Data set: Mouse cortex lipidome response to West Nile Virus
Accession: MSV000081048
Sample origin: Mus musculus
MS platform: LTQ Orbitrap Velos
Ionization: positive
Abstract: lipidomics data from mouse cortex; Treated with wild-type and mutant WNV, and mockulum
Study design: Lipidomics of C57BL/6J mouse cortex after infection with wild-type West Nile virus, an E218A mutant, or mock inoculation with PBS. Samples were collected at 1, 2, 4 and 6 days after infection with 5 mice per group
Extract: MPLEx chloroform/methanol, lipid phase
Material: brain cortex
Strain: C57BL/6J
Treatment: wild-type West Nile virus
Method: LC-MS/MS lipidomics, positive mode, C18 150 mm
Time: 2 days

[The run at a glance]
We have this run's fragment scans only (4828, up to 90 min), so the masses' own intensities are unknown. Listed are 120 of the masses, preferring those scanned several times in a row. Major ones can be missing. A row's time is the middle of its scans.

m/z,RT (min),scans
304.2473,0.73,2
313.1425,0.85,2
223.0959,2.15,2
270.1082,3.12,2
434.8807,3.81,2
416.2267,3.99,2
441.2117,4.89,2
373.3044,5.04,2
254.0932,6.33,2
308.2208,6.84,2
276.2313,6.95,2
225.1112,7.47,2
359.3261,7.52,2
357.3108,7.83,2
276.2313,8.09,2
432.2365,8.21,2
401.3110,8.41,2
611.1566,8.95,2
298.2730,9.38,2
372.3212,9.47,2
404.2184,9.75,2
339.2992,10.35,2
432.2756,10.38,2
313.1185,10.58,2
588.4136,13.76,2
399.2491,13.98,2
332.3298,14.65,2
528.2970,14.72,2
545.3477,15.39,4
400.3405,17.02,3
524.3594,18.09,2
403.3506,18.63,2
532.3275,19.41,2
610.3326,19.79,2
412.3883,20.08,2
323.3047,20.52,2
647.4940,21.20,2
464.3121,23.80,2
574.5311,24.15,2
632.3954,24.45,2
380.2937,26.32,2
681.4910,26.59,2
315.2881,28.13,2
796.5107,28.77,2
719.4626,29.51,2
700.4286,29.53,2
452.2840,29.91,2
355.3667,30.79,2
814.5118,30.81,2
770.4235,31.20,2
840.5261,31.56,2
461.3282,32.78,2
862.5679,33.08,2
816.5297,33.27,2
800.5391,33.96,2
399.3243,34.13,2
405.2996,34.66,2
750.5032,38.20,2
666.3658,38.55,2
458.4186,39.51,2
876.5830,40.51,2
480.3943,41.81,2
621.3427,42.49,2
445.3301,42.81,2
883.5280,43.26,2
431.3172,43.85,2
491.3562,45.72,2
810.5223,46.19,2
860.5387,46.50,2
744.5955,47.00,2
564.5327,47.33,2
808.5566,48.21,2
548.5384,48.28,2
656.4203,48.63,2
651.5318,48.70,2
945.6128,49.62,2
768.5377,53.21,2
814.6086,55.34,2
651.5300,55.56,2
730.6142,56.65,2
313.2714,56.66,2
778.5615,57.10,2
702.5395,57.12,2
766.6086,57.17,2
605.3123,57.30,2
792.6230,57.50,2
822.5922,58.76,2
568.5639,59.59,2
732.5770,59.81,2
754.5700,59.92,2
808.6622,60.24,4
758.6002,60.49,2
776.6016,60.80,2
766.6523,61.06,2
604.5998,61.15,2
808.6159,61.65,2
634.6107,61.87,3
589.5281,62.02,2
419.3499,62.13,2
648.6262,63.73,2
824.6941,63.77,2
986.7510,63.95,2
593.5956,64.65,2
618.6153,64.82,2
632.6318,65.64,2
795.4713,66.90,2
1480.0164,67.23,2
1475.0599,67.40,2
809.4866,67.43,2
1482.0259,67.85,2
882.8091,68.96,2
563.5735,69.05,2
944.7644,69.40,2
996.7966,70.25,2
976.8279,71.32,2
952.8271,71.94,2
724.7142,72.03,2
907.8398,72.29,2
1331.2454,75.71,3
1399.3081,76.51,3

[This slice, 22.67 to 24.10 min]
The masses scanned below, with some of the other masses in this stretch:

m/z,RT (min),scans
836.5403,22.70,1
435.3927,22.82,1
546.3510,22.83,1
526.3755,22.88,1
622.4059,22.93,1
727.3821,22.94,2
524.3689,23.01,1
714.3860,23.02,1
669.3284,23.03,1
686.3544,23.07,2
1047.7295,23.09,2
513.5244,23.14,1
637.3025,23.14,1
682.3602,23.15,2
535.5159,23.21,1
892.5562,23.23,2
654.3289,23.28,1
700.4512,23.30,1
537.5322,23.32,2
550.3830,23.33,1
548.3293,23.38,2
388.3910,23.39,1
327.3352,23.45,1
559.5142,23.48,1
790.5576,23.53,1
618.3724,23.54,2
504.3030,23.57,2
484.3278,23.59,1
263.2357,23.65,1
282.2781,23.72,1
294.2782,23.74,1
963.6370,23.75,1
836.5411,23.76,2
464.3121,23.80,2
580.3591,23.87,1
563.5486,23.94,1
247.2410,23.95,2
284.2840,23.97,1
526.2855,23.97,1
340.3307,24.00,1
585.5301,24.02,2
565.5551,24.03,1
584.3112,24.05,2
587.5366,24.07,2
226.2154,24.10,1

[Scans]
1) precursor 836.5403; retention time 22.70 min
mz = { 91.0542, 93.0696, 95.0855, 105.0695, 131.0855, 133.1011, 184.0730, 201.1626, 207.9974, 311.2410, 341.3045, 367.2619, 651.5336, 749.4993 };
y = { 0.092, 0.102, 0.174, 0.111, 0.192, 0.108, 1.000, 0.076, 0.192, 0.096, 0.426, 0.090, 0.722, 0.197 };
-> Lipid: PS 40:6 (C46H78NO10P, [M+H]+).
Annotated peaks:
- 91.0542 C7H7+
- 93.0696 C7H9+
- 95.0855 C7H11+
- 105.0695 C8H9+
- 131.0855 C10H11+
- 133.1011 C10H13+
- 201.1626 C15H21+
- 341.3045 C21H41O3+

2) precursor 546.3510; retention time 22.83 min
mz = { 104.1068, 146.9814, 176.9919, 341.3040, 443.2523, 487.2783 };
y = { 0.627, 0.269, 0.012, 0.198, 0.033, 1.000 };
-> [M+Na]+ of LPC 18:0, C26H54NO7P; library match, given at the level the spectrum supports.
Annotated peaks:
- 104.1068 C5H14NO+
- 146.9814 C2H5NaO4P+
- 176.9919 C3H7NaO5P+
- 341.3040 C21H41O3+
- 443.2523 C21H41NaO6P+
- 487.2783 C23H45NaO7P+ loss of C3H9N

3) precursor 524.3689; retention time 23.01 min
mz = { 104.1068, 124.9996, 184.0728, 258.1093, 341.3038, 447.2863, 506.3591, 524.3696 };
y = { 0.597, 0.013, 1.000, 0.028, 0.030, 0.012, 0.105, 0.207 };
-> Lipid: LPC 18:0 (C26H54NO7P, [M+H]+). Branching and the place of the chain on the backbone are not determined.
Annotated peaks:
- 104.1068 C5H14NO+
- 184.0728 C5H15NO4P+
- 506.3591 C26H53NO6P+ loss of H2O
- 524.3696 C26H55NO7P+ precursor

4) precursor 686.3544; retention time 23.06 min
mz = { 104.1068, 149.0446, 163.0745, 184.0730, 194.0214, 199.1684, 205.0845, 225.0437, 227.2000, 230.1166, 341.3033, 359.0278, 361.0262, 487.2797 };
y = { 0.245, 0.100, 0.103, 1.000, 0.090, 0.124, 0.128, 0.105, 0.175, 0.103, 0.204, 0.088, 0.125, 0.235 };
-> Fragments with one fitting formula: 104.1068 C5H14NO+. Often a marker: 104.1068 (choline); isomers are possible. Formula candidates: C34H58NO9P2+, score 0.11. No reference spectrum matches.

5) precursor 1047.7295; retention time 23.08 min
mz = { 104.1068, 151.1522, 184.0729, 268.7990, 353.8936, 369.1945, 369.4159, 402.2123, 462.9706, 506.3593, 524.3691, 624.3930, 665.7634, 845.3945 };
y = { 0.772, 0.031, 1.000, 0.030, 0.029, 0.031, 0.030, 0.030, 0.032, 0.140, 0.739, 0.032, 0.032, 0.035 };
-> Elutes with scan 3, and the two masses fit one molecule, C26H54NO7P, as [M+H]+ there and [2M+H]+ here. The ion is then C52H109N2O14P2+.
Annotated peaks:
- 104.1068 C5H14NO+
- 184.0729 C5H15NO4P+
- 506.3593 C26H53NO6P+

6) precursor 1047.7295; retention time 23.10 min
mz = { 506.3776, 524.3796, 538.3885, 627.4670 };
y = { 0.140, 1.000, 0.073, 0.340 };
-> Comes out with scan 3, and together they fit one molecule, C26H54NO7P, as [M+H]+ there and [2M+H]+ here. The ion is then C52H109N2O14P2+.

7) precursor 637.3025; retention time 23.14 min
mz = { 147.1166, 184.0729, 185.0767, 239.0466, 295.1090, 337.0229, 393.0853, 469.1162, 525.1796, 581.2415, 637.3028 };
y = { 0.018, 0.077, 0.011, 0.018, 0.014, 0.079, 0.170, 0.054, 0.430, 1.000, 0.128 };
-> Precursor loses C4H8 to 581.2415. Formula candidates: C27H50NaO15+, score 0.08. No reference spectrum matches.

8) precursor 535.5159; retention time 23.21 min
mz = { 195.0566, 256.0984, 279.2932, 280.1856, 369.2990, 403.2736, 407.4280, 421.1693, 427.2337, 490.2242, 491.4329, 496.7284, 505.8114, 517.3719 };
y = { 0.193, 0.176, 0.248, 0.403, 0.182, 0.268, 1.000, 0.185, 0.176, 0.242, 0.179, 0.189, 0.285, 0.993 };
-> Best ion formula, uncertain: C34H67N2O2+. A better scan would help confirm this.

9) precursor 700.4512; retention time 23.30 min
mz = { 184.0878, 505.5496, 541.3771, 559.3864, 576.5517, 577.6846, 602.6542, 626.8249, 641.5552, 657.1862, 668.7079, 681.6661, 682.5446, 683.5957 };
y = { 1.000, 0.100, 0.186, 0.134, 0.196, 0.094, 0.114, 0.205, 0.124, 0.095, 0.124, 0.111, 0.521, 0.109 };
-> Best ion formula, uncertain: C37H67NO9P+. A better scan would help confirm this.

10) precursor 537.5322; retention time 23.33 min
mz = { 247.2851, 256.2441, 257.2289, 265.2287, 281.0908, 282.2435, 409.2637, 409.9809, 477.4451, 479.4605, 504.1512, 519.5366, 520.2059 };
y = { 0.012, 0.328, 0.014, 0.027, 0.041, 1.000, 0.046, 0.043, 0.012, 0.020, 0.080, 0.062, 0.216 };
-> Best ion formula, uncertain: C34H69N2O2+. A better scan would help confirm this. (p = 0.75).
Annotated peaks:
- 282.2435 C17H32NO2+

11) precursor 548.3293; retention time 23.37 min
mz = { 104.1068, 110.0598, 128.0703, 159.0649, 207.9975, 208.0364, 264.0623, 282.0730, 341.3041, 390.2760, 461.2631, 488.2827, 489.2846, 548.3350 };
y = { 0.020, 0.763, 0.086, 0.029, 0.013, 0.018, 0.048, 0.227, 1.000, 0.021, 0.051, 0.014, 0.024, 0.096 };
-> Fragments with one fitting formula: 128.0703 C6H10NO2+, 110.0598 C6H8NO+. Formula: undetermined. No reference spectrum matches.

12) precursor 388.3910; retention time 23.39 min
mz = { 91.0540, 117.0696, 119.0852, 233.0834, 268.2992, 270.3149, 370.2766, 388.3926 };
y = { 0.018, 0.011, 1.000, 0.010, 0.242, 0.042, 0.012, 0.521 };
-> Likely formula C27H50N ([M]+, ion C27H50N+). (p = 0.83).
Annotated peaks:
- 119.0852 C9H11+
- 268.2992 C18H38N+
- 270.3149 C18H40N+
- 388.3926 C27H50N+ precursor

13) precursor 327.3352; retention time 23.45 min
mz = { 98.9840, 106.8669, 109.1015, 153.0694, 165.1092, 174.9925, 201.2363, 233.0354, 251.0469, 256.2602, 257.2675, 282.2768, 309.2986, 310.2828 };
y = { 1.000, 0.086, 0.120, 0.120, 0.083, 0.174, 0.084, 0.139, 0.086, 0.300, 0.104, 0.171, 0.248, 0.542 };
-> Best ion formula, uncertain: C20H43N2O+. A better scan would help confirm this.

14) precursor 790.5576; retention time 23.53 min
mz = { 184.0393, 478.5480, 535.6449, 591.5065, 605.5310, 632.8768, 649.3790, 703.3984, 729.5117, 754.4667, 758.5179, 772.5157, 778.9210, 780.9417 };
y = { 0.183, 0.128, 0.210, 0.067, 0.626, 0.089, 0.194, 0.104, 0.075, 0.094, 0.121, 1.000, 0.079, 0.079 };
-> Best ion formula, uncertain: C42H81NO10P+. A better scan would help confirm this.

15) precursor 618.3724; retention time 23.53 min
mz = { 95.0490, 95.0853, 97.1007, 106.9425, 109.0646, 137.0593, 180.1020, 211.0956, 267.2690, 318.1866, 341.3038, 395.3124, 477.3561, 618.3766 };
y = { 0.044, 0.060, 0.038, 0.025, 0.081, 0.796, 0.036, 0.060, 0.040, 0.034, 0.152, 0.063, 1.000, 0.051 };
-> Ion formula C31H57NO9P+; adduct and structure open. (p = 0.96).
Annotated peaks:
- 95.0490 C6H7O+
- 95.0853 C7H11+
- 109.0646 C7H9O+
- 137.0593 C8H9O2+
- 211.0956 C11H15O4+
- 341.3038 C21H41O3+
- 477.3561 C29H49O5+
- 618.3766 C31H57NO9P+ precursor

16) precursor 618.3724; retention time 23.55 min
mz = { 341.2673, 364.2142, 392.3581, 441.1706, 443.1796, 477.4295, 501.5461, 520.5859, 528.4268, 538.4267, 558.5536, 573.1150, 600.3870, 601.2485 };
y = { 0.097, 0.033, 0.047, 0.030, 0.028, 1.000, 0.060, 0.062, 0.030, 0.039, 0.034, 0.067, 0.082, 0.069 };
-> Ion formula C31H57NO9P+; adduct and structure open. A better scan would help confirm this.

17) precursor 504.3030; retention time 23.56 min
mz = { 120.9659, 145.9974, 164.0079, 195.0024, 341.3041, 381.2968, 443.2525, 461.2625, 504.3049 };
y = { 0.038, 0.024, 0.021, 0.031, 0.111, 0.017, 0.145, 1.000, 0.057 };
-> LPE 18:0, C23H48NO7P, [M+Na]+ (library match).
Annotated peaks:
- 145.9974 C2H6NNaO3P+
- 164.0079 C2H8NNaO4P+
- 195.0024 C3H9NaO6P+
- 341.3041 C21H41O3+
- 381.2968 C21H42NaO4+
- 443.2525 C21H41NaO6P+ loss of C2H7NO
- 461.2625 C21H43NaO7P+ loss of C2H5N
- 504.3049 C23H48NNaO7P+ precursor

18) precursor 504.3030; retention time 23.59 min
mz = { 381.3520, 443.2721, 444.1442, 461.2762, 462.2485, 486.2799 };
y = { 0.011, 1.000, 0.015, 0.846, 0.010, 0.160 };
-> Ion formula C23H48NNaO7P+; adduct and structure open. A better scan would help confirm this. Much of the strong signal is not assigned to this ion.

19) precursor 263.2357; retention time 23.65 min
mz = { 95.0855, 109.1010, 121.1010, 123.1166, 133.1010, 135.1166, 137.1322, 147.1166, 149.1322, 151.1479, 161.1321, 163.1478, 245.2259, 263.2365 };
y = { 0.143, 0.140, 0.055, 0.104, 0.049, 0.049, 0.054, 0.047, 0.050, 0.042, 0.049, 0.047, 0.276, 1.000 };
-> Ion formula C18H31O+; adduct and structure open. (p = 1.00). Likely class: Fatty Acyls.
Annotated peaks:
- 95.0855 C7H11+
- 109.1010 C8H13+
- 121.1010 C9H13+
- 123.1166 C9H15+
- 133.1010 C10H13+
- 135.1166 C10H15+
- 137.1322 C10H17+
- 147.1166 C11H15+
- 149.1322 C11H17+
- 151.1479 C11H19+
- 161.1321 C12H17+
- 163.1478 C12H19+
- 245.2259 C18H29+ loss of H2O
- 263.2365 C18H31O+ precursor

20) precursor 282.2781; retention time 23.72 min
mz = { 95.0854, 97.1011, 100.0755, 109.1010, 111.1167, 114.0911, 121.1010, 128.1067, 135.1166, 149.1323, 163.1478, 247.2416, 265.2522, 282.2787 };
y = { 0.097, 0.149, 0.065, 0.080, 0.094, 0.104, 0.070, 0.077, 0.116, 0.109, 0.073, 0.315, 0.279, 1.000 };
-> A weak lead: FA 18:1 amide, C18H35NO, [M+H]+. (p = 0.53).
Annotated peaks:
- 95.0854 C7H11+
- 97.1011 C7H13+
- 100.0755 C5H10NO+
- 109.1010 C8H13+
- 111.1167 C8H15+
- 114.0911 C6H12NO+
- 121.1010 C9H13+
- 128.1067 C7H14NO+
- 135.1166 C10H15+
- 149.1323 C11H17+
- 247.2416 C18H31+ loss of H2O + NH3
- 265.2522 C18H33O+ loss of NH3
- 282.2787 C18H36NO+ precursor

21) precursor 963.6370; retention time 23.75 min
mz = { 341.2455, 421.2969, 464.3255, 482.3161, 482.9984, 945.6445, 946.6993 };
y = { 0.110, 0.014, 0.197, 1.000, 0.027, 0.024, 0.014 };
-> Ion formula C46H97N2O14P2+; adduct and structure open. A better scan would help confirm this. (p = 0.92)

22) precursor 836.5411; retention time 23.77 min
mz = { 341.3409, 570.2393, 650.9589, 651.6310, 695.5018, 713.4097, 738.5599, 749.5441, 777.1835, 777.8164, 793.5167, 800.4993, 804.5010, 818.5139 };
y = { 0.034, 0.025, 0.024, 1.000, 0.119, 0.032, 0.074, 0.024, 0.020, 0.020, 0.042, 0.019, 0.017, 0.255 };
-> Ion formula C46H79NO10P+; adduct and structure open. A better scan would help confirm this. Much of the strong signal is not assigned to this ion.

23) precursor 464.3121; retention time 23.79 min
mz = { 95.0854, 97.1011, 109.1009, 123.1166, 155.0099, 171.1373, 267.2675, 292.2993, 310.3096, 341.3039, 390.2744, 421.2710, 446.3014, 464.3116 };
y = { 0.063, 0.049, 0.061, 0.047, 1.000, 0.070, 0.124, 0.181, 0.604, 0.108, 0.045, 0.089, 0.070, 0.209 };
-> Likely formula C23H46NO6P ([M+H]+, ion C23H47NO6P+). (p = 0.78). Likely class: Glycerophospholipids.
Annotated peaks:
- 95.0854 C7H11+
- 97.1011 C7H13+
- 109.1009 C8H13+
- 123.1166 C9H15+
- 155.0099 C3H8O5P+
- 171.1373 C10H19O2+
- 267.2675 C18H35O+
- 292.2993 C20H38N+
- 310.3096 C20H40NO+
- 341.3039 C21H41O3+
- 390.2744 C20H41NO4P+ loss of C3H6O2
- 421.2710 C21H42O6P+ loss of C2H5N
- 446.3014 C23H45NO5P+ loss of H2O
- 464.3116 C23H47NO6P+ precursor

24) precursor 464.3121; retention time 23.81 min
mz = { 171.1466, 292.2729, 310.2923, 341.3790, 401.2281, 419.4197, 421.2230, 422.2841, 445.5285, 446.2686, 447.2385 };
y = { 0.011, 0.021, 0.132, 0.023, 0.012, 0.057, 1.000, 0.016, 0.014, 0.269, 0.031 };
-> Ion formula C23H47NO6P+; adduct and structure open. A better scan would help confirm this. Much of the strong signal is not assigned to this ion.

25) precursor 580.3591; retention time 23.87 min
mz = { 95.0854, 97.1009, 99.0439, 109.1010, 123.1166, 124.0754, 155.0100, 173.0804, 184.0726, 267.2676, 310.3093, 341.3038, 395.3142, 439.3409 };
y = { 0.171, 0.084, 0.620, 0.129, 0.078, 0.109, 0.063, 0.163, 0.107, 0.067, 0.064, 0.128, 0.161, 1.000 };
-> Ion formula C28H55NO9P+; adduct and structure open. (p = 0.99). Likely class: Glycerophospholipids.
Annotated peaks:
- 95.0854 C7H11+
- 97.1009 C7H13+
- 99.0439 C5H7O2+
- 109.1010 C8H13+
- 123.1166 C9H15+
- 124.0754 C7H10NO+
- 155.0100 C3H8O5P+
- 173.0804 C8H13O4+
- 184.0726 C5H15NO4P+
- 267.2676 C18H35O+
- 310.3093 C20H40NO+
- 341.3038 C21H41O3+
- 395.3142 C24H43O4+
- 439.3409 C26H47O5+

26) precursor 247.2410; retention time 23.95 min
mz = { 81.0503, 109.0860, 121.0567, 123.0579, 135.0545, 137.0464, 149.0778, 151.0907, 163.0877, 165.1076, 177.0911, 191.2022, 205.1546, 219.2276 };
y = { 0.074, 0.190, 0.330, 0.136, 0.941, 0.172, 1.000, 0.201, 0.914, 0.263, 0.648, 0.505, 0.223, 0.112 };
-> Ion formula C18H31+; adduct and structure open. A better scan would help confirm this. Much of the strong signal is not assigned to this ion.

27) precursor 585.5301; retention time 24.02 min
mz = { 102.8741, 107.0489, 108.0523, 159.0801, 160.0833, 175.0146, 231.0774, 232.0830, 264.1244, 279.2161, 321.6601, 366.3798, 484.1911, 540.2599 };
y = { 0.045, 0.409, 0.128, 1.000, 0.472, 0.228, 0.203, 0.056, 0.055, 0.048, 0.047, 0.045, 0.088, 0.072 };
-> Ion formula C36H70N2NaO2+; adduct and structure open. This ion alone may not settle the call. (p = 0.97).
Annotated peaks:
- 107.0489 C7H7O+
- 159.0801 C11H11O+

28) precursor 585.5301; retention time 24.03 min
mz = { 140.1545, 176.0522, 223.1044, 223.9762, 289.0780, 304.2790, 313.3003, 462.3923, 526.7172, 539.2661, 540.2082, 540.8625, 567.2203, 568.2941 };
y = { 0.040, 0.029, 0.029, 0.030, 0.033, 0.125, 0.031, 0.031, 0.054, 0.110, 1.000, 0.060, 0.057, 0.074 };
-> Best ion formula, uncertain: C36H70N2NaO2+. This ion alone may not settle the call. Much of the strong signal is not assigned to this ion.

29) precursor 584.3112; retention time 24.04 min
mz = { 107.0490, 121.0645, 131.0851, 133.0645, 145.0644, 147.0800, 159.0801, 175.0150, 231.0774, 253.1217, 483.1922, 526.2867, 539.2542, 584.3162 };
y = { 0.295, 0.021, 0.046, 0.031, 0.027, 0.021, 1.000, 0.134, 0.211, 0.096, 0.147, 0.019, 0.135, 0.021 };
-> Precursor loses C2H7N to 539.2542. Fragments with one fitting formula: 107.0490 C7H7O+. Formula candidates: C33H47NO6P+, score 0.45. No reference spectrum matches.

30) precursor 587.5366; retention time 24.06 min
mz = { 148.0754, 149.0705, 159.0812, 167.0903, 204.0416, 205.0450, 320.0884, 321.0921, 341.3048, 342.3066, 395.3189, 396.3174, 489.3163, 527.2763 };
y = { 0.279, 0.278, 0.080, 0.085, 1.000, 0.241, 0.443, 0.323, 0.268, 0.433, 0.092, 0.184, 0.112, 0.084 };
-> Formula: undetermined. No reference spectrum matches.

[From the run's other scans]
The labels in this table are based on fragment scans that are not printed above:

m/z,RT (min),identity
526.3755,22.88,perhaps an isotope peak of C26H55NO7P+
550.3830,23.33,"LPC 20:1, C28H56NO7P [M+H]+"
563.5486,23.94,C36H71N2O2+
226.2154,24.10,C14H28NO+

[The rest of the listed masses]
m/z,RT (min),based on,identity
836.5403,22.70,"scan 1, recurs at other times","PS 40:6, C46H78NO10P [M+H]+ (perhaps background, or a peak's tail)"
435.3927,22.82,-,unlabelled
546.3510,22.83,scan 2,"putatively LPC 18:0, C26H54NO7P [M+Na]+"
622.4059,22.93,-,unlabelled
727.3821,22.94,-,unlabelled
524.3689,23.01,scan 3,"LPC 18:0, C26H54NO7P [M+H]+"
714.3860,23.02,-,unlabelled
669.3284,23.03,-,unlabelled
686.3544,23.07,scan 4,unlabelled
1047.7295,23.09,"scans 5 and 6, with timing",probably [2M+H]+ of the molecule that gives 524.3689 (LPC 18:0)
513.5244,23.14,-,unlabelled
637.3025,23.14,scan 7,unlabelled
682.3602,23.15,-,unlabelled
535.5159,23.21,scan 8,tentatively C34H67N2O2+
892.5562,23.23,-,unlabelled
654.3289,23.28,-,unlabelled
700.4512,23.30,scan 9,tentatively C37H67NO9P+
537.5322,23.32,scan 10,tentatively C34H69N2O2+
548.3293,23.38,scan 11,unlabelled
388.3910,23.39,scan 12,probably C27H50N [M]+
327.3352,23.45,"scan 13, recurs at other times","tentatively C20H43N2O+ (perhaps background, or a peak's tail)"
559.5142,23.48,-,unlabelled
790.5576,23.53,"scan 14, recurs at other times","tentatively C42H81NO10P+ (perhaps background, or a peak's tail)"
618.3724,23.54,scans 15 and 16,C31H57NO9P+
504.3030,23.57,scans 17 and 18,"putatively LPE 18:0, C23H48NO7P [M+Na]+"
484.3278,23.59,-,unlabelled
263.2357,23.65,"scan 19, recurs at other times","C18H31O+ (perhaps background, or a peak's tail)"
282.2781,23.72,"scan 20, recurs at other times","tentatively FA 18:1 amide, C18H35NO [M+H]+, usually a lab contaminant (perhaps background, or a peak's tail)"
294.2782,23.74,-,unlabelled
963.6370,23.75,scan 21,probably C46H97N2O14P2+
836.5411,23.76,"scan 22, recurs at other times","probably C46H79NO10P+ (the spectrum may be mixed) (perhaps background, or a peak's tail)"
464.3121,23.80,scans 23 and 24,probably C23H46NO6P [M+H]+
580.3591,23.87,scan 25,C28H55NO9P+
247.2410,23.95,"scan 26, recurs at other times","probably C18H31+ (the spectrum may be mixed) (perhaps background, or a peak's tail)"
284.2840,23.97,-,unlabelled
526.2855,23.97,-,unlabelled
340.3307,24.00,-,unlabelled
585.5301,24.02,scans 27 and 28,probably C36H70N2NaO2+
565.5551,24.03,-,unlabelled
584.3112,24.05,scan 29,unlabelled
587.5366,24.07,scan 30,unlabelled

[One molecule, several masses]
- At 23.01 min, 2 masses probably come from one molecule, LPC 18:0 (C26H54NO7P): 524.3689 [M+H]+ and 1047.7295 [2M+H]+.